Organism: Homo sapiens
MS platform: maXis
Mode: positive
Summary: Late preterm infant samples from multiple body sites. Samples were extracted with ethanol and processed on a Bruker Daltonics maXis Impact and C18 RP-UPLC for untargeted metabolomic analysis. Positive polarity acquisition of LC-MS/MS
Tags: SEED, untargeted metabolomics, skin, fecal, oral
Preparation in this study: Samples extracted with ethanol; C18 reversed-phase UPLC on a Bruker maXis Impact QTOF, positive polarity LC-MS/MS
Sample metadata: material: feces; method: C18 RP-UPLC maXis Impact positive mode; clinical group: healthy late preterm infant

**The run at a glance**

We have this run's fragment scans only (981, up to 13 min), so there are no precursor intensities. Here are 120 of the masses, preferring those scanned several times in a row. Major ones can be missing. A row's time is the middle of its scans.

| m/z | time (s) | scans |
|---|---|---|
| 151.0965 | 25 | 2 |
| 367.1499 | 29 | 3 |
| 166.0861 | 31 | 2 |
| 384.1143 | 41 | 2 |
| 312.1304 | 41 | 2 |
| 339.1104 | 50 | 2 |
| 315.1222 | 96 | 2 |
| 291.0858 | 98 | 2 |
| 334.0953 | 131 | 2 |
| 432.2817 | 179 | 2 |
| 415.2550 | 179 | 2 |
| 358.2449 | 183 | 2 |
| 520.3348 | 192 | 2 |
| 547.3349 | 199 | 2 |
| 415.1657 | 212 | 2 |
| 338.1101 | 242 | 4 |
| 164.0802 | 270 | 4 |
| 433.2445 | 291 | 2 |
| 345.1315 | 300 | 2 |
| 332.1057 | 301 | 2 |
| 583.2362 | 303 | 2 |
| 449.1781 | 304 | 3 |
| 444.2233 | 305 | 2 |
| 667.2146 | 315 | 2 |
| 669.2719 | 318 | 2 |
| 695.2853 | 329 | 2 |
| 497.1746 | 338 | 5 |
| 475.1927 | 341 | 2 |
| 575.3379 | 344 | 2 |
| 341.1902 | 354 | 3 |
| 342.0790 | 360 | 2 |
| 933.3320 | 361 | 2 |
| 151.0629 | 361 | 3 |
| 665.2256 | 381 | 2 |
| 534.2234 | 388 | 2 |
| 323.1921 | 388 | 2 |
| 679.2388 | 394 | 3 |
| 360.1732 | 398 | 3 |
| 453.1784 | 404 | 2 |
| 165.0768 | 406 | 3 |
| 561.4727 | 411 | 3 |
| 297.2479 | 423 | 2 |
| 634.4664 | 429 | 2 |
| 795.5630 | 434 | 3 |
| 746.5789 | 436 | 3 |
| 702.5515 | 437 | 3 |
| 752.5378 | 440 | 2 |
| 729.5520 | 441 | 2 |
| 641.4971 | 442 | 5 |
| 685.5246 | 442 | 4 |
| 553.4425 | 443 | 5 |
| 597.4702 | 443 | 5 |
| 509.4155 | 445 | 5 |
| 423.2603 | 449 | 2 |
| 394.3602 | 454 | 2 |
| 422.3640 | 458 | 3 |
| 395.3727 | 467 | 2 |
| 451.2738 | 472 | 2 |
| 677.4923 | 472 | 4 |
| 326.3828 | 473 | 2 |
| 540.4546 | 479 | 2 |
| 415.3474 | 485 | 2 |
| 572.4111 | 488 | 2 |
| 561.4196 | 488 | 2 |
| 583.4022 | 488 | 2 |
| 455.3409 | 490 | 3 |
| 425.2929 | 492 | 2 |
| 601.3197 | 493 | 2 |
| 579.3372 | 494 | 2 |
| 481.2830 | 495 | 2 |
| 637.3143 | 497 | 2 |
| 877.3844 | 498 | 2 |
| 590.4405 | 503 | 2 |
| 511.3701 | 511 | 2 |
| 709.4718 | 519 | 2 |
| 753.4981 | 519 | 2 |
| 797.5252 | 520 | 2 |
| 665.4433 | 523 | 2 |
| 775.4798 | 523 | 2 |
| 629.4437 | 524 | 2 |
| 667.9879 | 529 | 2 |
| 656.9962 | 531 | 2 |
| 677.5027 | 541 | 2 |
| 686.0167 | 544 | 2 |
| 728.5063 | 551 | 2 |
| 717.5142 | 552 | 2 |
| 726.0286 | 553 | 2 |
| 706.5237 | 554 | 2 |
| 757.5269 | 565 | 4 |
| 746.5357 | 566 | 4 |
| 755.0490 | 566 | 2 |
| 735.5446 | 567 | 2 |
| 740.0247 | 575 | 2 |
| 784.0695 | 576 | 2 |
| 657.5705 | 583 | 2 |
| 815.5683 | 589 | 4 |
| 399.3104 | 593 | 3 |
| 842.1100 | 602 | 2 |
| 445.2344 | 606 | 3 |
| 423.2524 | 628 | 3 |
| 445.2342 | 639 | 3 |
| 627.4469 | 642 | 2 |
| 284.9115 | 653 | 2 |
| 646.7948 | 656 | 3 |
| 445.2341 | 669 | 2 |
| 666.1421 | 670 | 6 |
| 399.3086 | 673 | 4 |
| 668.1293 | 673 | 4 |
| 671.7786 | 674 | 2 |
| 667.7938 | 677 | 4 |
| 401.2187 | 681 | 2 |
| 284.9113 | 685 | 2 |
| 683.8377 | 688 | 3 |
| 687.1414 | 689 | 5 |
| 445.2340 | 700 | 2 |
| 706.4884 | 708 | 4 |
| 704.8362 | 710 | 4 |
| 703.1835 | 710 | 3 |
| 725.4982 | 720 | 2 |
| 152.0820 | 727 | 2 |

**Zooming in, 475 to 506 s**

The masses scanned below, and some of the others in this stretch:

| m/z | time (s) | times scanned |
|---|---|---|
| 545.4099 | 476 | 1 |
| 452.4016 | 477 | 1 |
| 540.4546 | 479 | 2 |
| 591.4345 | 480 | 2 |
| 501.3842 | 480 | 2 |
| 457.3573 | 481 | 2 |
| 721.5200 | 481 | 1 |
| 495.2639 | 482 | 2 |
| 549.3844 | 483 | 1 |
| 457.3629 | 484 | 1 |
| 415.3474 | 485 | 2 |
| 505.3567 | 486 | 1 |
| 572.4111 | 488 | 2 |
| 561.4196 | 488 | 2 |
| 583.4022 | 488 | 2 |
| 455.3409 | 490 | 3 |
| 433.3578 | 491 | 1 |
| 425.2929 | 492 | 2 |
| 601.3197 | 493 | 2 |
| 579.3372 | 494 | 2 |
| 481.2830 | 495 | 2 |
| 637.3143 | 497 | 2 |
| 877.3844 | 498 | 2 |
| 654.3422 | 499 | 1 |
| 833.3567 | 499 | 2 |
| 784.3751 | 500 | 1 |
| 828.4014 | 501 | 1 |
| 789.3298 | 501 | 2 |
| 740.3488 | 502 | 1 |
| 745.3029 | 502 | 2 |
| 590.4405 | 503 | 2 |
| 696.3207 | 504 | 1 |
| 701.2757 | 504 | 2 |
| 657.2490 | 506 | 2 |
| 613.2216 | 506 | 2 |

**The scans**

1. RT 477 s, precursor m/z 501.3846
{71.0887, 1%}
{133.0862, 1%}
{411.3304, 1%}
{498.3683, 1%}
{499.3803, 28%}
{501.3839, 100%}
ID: Best ion formula, uncertain: C26H54NaO7+. Another ion of the same compound would help confirm this.

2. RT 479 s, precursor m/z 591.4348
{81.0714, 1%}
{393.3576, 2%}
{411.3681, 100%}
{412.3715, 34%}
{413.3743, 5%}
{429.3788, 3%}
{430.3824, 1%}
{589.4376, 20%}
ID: Best ion formula, uncertain: C35H59O7+. This scan alone may not settle the call. (p = 0.76).
Candidates for C35H58O7 [M+H]+, with the chance of each: CCC(CCC(C)C1CCC2C3C(=O)C=C4CC(OC5OC(CO)C(O)C(O)C5O)CCC4(C)C3CCC12C)C(C)C, p=0.34 | none of these, p=0.66
Peak assignments: 411.3681 C29H47O+

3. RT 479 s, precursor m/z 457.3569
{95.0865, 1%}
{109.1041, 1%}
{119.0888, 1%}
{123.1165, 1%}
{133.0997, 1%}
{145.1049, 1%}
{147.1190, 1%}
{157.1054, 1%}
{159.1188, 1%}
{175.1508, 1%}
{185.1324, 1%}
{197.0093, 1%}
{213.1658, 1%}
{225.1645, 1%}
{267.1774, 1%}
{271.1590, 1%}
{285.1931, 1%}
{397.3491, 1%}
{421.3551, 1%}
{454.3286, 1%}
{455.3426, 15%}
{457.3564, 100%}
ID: Best ion formula, uncertain: C30H47O3+. The selected precursor is its M+2 isotope peak.

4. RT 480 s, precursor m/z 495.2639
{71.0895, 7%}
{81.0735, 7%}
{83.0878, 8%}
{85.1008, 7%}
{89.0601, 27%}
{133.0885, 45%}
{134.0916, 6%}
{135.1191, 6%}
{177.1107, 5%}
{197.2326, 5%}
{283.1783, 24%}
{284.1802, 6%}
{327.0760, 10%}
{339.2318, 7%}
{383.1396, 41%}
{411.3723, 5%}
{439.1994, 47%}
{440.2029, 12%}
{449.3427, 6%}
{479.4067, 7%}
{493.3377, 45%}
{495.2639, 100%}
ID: Tentatively tris(4-tert-butylphenyl) phosphate, CC(C)(C)c1ccc(OP(=O)(Oc2ccc(C(C)(C)C)cc2)Oc2ccc(C(C)(C)C)cc2)cc1 (C30H39O4P, [M+H]+).

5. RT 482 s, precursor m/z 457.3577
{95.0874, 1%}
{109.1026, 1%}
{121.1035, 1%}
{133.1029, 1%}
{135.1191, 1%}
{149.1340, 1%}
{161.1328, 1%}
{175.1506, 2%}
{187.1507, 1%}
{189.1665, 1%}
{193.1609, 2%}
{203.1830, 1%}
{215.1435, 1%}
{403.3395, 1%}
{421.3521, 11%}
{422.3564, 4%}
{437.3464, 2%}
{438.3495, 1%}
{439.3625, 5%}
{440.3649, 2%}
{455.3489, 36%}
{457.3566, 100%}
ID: Best ion formula, uncertain: C30H47O3+. The selected precursor is its M+2 isotope peak. (p = 0.51)

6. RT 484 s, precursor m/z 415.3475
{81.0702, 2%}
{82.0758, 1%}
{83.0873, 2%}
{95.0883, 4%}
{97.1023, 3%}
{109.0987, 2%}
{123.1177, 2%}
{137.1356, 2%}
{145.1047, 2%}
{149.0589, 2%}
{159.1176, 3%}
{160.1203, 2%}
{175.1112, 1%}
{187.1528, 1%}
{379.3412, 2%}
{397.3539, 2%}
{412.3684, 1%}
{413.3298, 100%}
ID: Tentative formulas, best first: C24H47O5+ 0.19.

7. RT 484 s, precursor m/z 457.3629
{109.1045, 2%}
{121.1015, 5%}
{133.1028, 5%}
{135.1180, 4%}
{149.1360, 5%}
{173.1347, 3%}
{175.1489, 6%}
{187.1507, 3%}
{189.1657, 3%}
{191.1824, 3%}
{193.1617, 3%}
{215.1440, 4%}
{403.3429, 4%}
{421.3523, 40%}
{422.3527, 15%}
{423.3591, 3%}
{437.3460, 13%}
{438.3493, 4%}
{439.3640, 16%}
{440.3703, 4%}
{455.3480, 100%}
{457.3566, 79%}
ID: Best ion formula, uncertain: C30H47O3+. The selected precursor is its M+2 isotope peak. (p = 0.77)

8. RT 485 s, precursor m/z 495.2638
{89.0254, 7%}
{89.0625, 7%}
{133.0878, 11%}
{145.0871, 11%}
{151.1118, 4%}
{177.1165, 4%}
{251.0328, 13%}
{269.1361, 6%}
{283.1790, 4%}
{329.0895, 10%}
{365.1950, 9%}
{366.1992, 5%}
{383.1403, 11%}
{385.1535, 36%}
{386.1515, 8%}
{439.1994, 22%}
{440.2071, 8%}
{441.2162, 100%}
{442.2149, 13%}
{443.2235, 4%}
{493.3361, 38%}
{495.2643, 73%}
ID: Best ion formula, uncertain: C30H40O4P+. This scan alone may not settle the call. (p = 0.75).
Candidates for C30H39O4P [M+H]+, with the chance of each: tris(4-tert-butylphenyl) phosphate, CC(C)(C)c1ccc(OP(=O)(Oc2ccc(C(C)(C)C)cc2)Oc2ccc(C(C)(C)C)cc2)cc1, p=0.25 | tris[4-(2-methylpropyl)phenyl] phosphate, CC(C)Cc1ccc(OP(=O)(Oc2ccc(CC(C)C)cc2)Oc2ccc(CC(C)C)cc2)cc1, p=0.09 | Tris(tert-butylphenyl) phosphate, CC(C)(C)c1ccccc1OP(=O)(Oc1ccccc1C(C)(C)C)Oc1ccccc1C(C)(C)C, p=0.04 | none of these, p=0.62
Peak assignments: 269.1361 C21H17+ | 365.1950 C27H25O+ | 383.1403 C22H24O4P+ | 385.1535 C22H26O4P+ | 441.2162 C26H34O4P+ | 495.2643 C30H40O4P+ precursor

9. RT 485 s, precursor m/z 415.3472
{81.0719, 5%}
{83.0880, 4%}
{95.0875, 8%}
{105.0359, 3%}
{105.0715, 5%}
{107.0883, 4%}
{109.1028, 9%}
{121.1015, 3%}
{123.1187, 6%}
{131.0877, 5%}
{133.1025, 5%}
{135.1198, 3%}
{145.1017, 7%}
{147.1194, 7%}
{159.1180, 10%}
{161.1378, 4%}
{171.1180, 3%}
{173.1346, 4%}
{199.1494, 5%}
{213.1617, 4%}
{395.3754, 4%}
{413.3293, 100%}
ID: Fragments with one fitting formula: 123.1187 C9H15+, 109.1028 C8H13+, 95.0875 C7H11+. Tentative formulas, best first: C24H47O5+ 0.21.

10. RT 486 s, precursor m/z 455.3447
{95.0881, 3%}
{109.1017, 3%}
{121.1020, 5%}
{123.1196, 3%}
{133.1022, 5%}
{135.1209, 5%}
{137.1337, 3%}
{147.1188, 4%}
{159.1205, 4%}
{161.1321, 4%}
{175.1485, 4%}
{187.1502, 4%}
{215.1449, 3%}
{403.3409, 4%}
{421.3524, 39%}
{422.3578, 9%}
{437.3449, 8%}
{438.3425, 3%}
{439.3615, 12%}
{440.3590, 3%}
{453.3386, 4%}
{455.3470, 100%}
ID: Fragments with one fitting formula: 137.1337 C10H17+.

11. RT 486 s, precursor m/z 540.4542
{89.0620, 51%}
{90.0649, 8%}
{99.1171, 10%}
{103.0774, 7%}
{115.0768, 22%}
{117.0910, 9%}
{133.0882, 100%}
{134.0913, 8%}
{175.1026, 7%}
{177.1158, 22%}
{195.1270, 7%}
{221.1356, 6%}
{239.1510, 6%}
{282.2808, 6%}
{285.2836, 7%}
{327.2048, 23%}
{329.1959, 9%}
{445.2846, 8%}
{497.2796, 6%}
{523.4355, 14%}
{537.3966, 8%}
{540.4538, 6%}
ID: Composition C28H62NO8+; not identified further. This scan alone may not settle the call. (p = 0.95).
Peak assignments: 99.1171 C7H15+ | 103.0774 C5H11O2+ | 115.0768 C6H11O2+ | 117.0910 C6H13O2+ | 239.1510 C10H23O6+ | 282.2808 C18H36NO+ | 327.2048 C14H31O8+ | 540.4538 C28H62NO8+ precursor

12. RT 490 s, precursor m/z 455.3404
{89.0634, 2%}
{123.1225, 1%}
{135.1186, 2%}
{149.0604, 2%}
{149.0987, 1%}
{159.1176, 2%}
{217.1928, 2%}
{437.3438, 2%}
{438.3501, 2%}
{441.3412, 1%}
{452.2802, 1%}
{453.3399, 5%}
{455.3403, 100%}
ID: Best ion formula, uncertain: C24H48NaO6+. Another ion of the same compound would help confirm this.

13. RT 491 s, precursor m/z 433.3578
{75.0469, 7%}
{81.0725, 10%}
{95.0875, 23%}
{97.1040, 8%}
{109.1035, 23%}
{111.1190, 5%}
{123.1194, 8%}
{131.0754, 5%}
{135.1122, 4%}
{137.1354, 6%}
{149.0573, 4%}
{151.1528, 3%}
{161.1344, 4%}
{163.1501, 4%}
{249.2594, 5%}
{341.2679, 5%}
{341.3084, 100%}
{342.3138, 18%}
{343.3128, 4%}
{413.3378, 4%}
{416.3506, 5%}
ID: C24H49O6+; most likely C24H48O6 as [M+H]+. No structure assigned. This scan alone may not settle the call. (p = 0.79).
Candidates for C24H48O6 [M+H]+, with the chance of each: 3-(2,3-Dihydroxypropoxy)-2-hydroxypropyl stearate, CCCCCCCCCCCCCCCCCC(=O)OCC(O)COCC(O)CO, p=0.40 | [2-(2,3-dihydroxypropoxy)-3-hydroxypropyl] octadecanoate, CCCCCCCCCCCCCCCCCC(=O)OCC(CO)OCC(O)CO, p=0.07 | CC(C)CCCCCCCCCCCCCCC(=O)OCC(O)COCC(O)CO, p=0.03 | none of these, p=0.50
Peak assignments: 95.0875 C7H11+ | 111.1190 C8H15+ | 161.1344 C12H17+ | 163.1501 C12H19+ | 341.3084 C21H41O3+

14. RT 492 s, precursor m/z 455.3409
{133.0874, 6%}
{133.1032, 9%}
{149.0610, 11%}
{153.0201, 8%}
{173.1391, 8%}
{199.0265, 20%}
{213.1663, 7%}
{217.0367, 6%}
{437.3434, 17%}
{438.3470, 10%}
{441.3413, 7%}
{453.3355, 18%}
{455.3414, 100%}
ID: Appears at about the same time as scan 13, and the two masses fit one molecule, C24H48O6, as [M+H]+ there and [M+Na]+ here. That would make the ion C24H48NaO6+.

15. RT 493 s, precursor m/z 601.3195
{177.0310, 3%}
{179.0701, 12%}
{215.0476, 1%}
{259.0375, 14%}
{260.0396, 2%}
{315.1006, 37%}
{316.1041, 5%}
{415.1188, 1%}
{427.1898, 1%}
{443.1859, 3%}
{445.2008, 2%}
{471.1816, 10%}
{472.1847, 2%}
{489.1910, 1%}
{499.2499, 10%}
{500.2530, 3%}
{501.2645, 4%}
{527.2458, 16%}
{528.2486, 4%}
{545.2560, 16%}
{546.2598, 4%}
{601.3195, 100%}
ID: C28H51NaO10P+; most likely C28H51O10P as [M+Na]+. No structure assigned. This scan alone may not settle the call. (p = 0.74).
Peak assignments: 427.1898 C19H33NaO7P+ | 471.1816 C20H33NaO9P+ | 527.2458 C24H41NaO9P+ | 545.2560 C24H43NaO10P+ | 601.3195 C28H51NaO10P+ precursor

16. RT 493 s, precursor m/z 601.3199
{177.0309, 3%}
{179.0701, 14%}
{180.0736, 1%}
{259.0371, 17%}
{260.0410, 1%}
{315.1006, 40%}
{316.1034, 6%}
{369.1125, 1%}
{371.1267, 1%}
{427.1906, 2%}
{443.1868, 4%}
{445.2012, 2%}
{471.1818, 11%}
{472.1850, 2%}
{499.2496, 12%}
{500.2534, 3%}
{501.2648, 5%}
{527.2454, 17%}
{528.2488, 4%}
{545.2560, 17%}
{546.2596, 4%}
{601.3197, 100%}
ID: C28H51NaO10P+; most likely C28H51O10P as [M+Na]+. No structure assigned. This scan alone may not settle the call. (p = 0.74).
Peak assignments: 471.1818 C20H33NaO9P+ | 527.2454 C24H41NaO9P+ | 545.2560 C24H43NaO10P+ | 601.3197 C28H51NaO10P+ precursor

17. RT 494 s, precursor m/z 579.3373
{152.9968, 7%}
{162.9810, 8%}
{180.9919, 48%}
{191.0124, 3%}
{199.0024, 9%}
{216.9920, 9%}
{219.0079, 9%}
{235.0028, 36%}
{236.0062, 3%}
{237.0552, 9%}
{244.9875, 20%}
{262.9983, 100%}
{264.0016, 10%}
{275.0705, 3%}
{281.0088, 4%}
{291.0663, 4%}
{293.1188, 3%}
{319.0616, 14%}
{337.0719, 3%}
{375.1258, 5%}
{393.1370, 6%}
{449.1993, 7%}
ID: Elutes with scan 15, and together they fit one molecule, C28H51O10P, as [M+Na]+ there and [M+H]+ here. The ion is then C28H52O10P+.

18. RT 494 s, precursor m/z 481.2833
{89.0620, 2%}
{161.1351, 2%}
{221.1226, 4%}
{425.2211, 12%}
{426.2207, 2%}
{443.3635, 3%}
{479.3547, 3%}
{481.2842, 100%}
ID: Best ion formula, uncertain: C32H37N2O2+. This scan alone may not settle the call. (p = 0.70).
Candidates for C32H36N2O2 [M+H]+, with the chance of each: 4-[4-(4-butoxyanilino)phenyl]-N-(4-butoxyphenyl)aniline, CCCCOc1ccc(Nc2ccc(-c3ccc(Nc4ccc(OCCCC)cc4)cc3)cc2)cc1, p=0.06 | CCCCn1c2cc3c(=O)c4c(C)cc(C)cc4n(CCCC)c3cc2c(=O)c2c(C)cc(C)cc21, p=0.05 | 2,5,9-tributyl-12H-quinolino[2,3-b]acridine-7,14-dione, CCCCc1ccc2[nH]c3cc4c(=O)c5cc(CCCC)ccc5n(CCCC)c4cc3c(=O)c2c1, p=0.03 | none of these, p=0.86
Peak assignments: 425.2211 C28H29N2O2+ | 481.2842 C32H37N2O2+ precursor

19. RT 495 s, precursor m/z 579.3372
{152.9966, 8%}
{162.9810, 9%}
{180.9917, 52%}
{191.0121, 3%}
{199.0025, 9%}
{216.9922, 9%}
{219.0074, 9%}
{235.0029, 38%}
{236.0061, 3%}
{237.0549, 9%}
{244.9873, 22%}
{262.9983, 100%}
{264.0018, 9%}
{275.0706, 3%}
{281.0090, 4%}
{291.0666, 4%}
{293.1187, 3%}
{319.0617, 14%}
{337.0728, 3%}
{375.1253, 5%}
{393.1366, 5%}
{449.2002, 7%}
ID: Comes out with scan 15, and the two masses fit one molecule, C28H51O10P, as [M+Na]+ there and [M+H]+ here. So this ion is probably C28H52O10P+.

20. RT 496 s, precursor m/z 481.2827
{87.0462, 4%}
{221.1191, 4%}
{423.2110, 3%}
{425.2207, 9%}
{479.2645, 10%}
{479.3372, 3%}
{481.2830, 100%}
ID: Best ion formula, uncertain: C32H37N2O2+. This scan alone may not settle the call. (p = 0.70).
Candidates for C32H36N2O2 [M+H]+, with the chance of each: 4-[4-(4-butoxyanilino)phenyl]-N-(4-butoxyphenyl)aniline, CCCCOc1ccc(Nc2ccc(-c3ccc(Nc4ccc(OCCCC)cc4)cc3)cc2)cc1, p=0.06 | CCCCn1c2cc3c(=O)c4c(C)cc(C)cc4n(CCCC)c3cc2c(=O)c2c(C)cc(C)cc21, p=0.05 | 2,5,9-tributyl-12H-quinolino[2,3-b]acridine-7,14-dione, CCCCc1ccc2[nH]c3cc4c(=O)c5cc(CCCC)ccc5n(CCCC)c4cc3c(=O)c2c1, p=0.03 | none of these, p=0.86
Peak assignments: 87.0462 C4H7O2+ | 423.2110 C28H27N2O2+ | 425.2207 C28H29N2O2+ | 481.2830 C32H37N2O2+ precursor

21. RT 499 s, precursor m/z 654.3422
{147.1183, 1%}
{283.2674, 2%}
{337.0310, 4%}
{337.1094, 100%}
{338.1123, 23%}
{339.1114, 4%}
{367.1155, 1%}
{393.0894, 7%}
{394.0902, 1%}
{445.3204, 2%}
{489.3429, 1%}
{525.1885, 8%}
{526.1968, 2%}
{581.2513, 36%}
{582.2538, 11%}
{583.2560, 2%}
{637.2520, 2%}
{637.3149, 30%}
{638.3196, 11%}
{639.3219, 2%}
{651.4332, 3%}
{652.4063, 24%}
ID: Neutral losses: NH3 to 637.3149. Tentative formulas, best first: C40H48NO7+ 0.24; C35H48N3O9+ 0.22.

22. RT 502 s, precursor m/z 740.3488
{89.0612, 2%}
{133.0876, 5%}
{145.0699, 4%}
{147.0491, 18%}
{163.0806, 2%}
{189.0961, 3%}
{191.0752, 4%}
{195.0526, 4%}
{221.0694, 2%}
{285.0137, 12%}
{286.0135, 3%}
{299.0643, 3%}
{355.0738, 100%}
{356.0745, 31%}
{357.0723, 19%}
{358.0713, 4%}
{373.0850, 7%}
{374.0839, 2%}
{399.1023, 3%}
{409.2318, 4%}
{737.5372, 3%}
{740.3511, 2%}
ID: Reads as siloxane background ion. This scan alone may not settle the call. (p = 0.88)

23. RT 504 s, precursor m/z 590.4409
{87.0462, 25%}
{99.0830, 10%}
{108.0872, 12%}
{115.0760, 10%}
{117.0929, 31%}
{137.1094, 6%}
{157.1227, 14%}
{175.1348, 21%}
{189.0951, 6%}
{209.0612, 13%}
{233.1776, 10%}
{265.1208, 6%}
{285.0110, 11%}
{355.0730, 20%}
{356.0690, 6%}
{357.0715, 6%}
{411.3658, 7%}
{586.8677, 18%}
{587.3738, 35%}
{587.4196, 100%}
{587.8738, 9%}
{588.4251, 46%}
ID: Fragments with one fitting formula: 137.1094 C8H13N2+, 87.0462 C4H7O2+.

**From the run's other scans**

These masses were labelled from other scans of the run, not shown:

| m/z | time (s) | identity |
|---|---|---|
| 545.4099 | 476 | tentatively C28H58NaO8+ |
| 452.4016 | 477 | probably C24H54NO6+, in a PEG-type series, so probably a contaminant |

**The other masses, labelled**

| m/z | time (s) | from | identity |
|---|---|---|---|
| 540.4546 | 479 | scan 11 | probably C28H62NO8+, in a PEG-type series, so probably a contaminant |
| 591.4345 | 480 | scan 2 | tentatively C35H59O7+ |
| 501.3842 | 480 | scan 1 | tentatively C26H54NaO7+ |
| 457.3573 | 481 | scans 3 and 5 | perhaps an isotope peak of C30H47O3+ |
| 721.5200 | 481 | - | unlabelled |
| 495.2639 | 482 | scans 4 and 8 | tentatively tris(4-tert-butylphenyl) phosphate, C30H39O4P [M+H]+, usually a lab contaminant |
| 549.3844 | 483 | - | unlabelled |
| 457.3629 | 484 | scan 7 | perhaps an isotope peak of C30H47O3+ |
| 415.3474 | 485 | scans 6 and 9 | unlabelled |
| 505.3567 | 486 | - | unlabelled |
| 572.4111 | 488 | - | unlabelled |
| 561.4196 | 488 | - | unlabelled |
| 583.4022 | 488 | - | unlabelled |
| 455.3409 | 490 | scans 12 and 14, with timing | probably [M+Na]+ of the molecule that gives 433.3578 (C24H48O6) |
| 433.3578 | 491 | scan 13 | probably C24H48O6 [M+H]+ |
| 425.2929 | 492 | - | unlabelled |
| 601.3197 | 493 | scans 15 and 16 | probably C28H51O10P [M+Na]+ |
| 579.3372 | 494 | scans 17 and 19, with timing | probably [M+H]+ of the molecule that gives 601.3197 (C28H51O10P) |
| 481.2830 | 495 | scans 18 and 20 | tentatively C32H37N2O2+ |
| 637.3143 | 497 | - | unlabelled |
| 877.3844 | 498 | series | probably an ethoxylated polymer, one of a series 44.026 Da apart in neutral mass |
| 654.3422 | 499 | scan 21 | unlabelled |
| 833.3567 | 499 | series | probably an ethoxylated polymer, one of a series 44.026 Da apart in neutral mass |
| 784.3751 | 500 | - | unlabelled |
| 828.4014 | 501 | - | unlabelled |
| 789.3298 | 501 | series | probably an ethoxylated polymer, one of a series 44.026 Da apart in neutral mass |
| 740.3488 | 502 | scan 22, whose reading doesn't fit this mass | unlabelled |
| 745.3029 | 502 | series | probably an ethoxylated polymer, one of a series 44.026 Da apart in neutral mass |
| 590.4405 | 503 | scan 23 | unlabelled |
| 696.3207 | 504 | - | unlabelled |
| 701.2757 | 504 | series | probably an ethoxylated polymer, one of a series 44.026 Da apart in neutral mass |
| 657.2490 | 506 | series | probably an ethoxylated polymer, one of a series 44.026 Da apart in neutral mass |
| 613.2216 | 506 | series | probably an ethoxylated polymer, one of a series 44.026 Da apart in neutral mass |

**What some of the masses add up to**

- At 491 s, 2 masses probably come from one molecule, C24H48O6: 433.3578 [M+H]+ and 455.3409 [M+Na]+.
- At 493 s, 2 masses probably come from one molecule, C28H51O10P: 601.3197 [M+Na]+ and 579.3372 [M+H]+.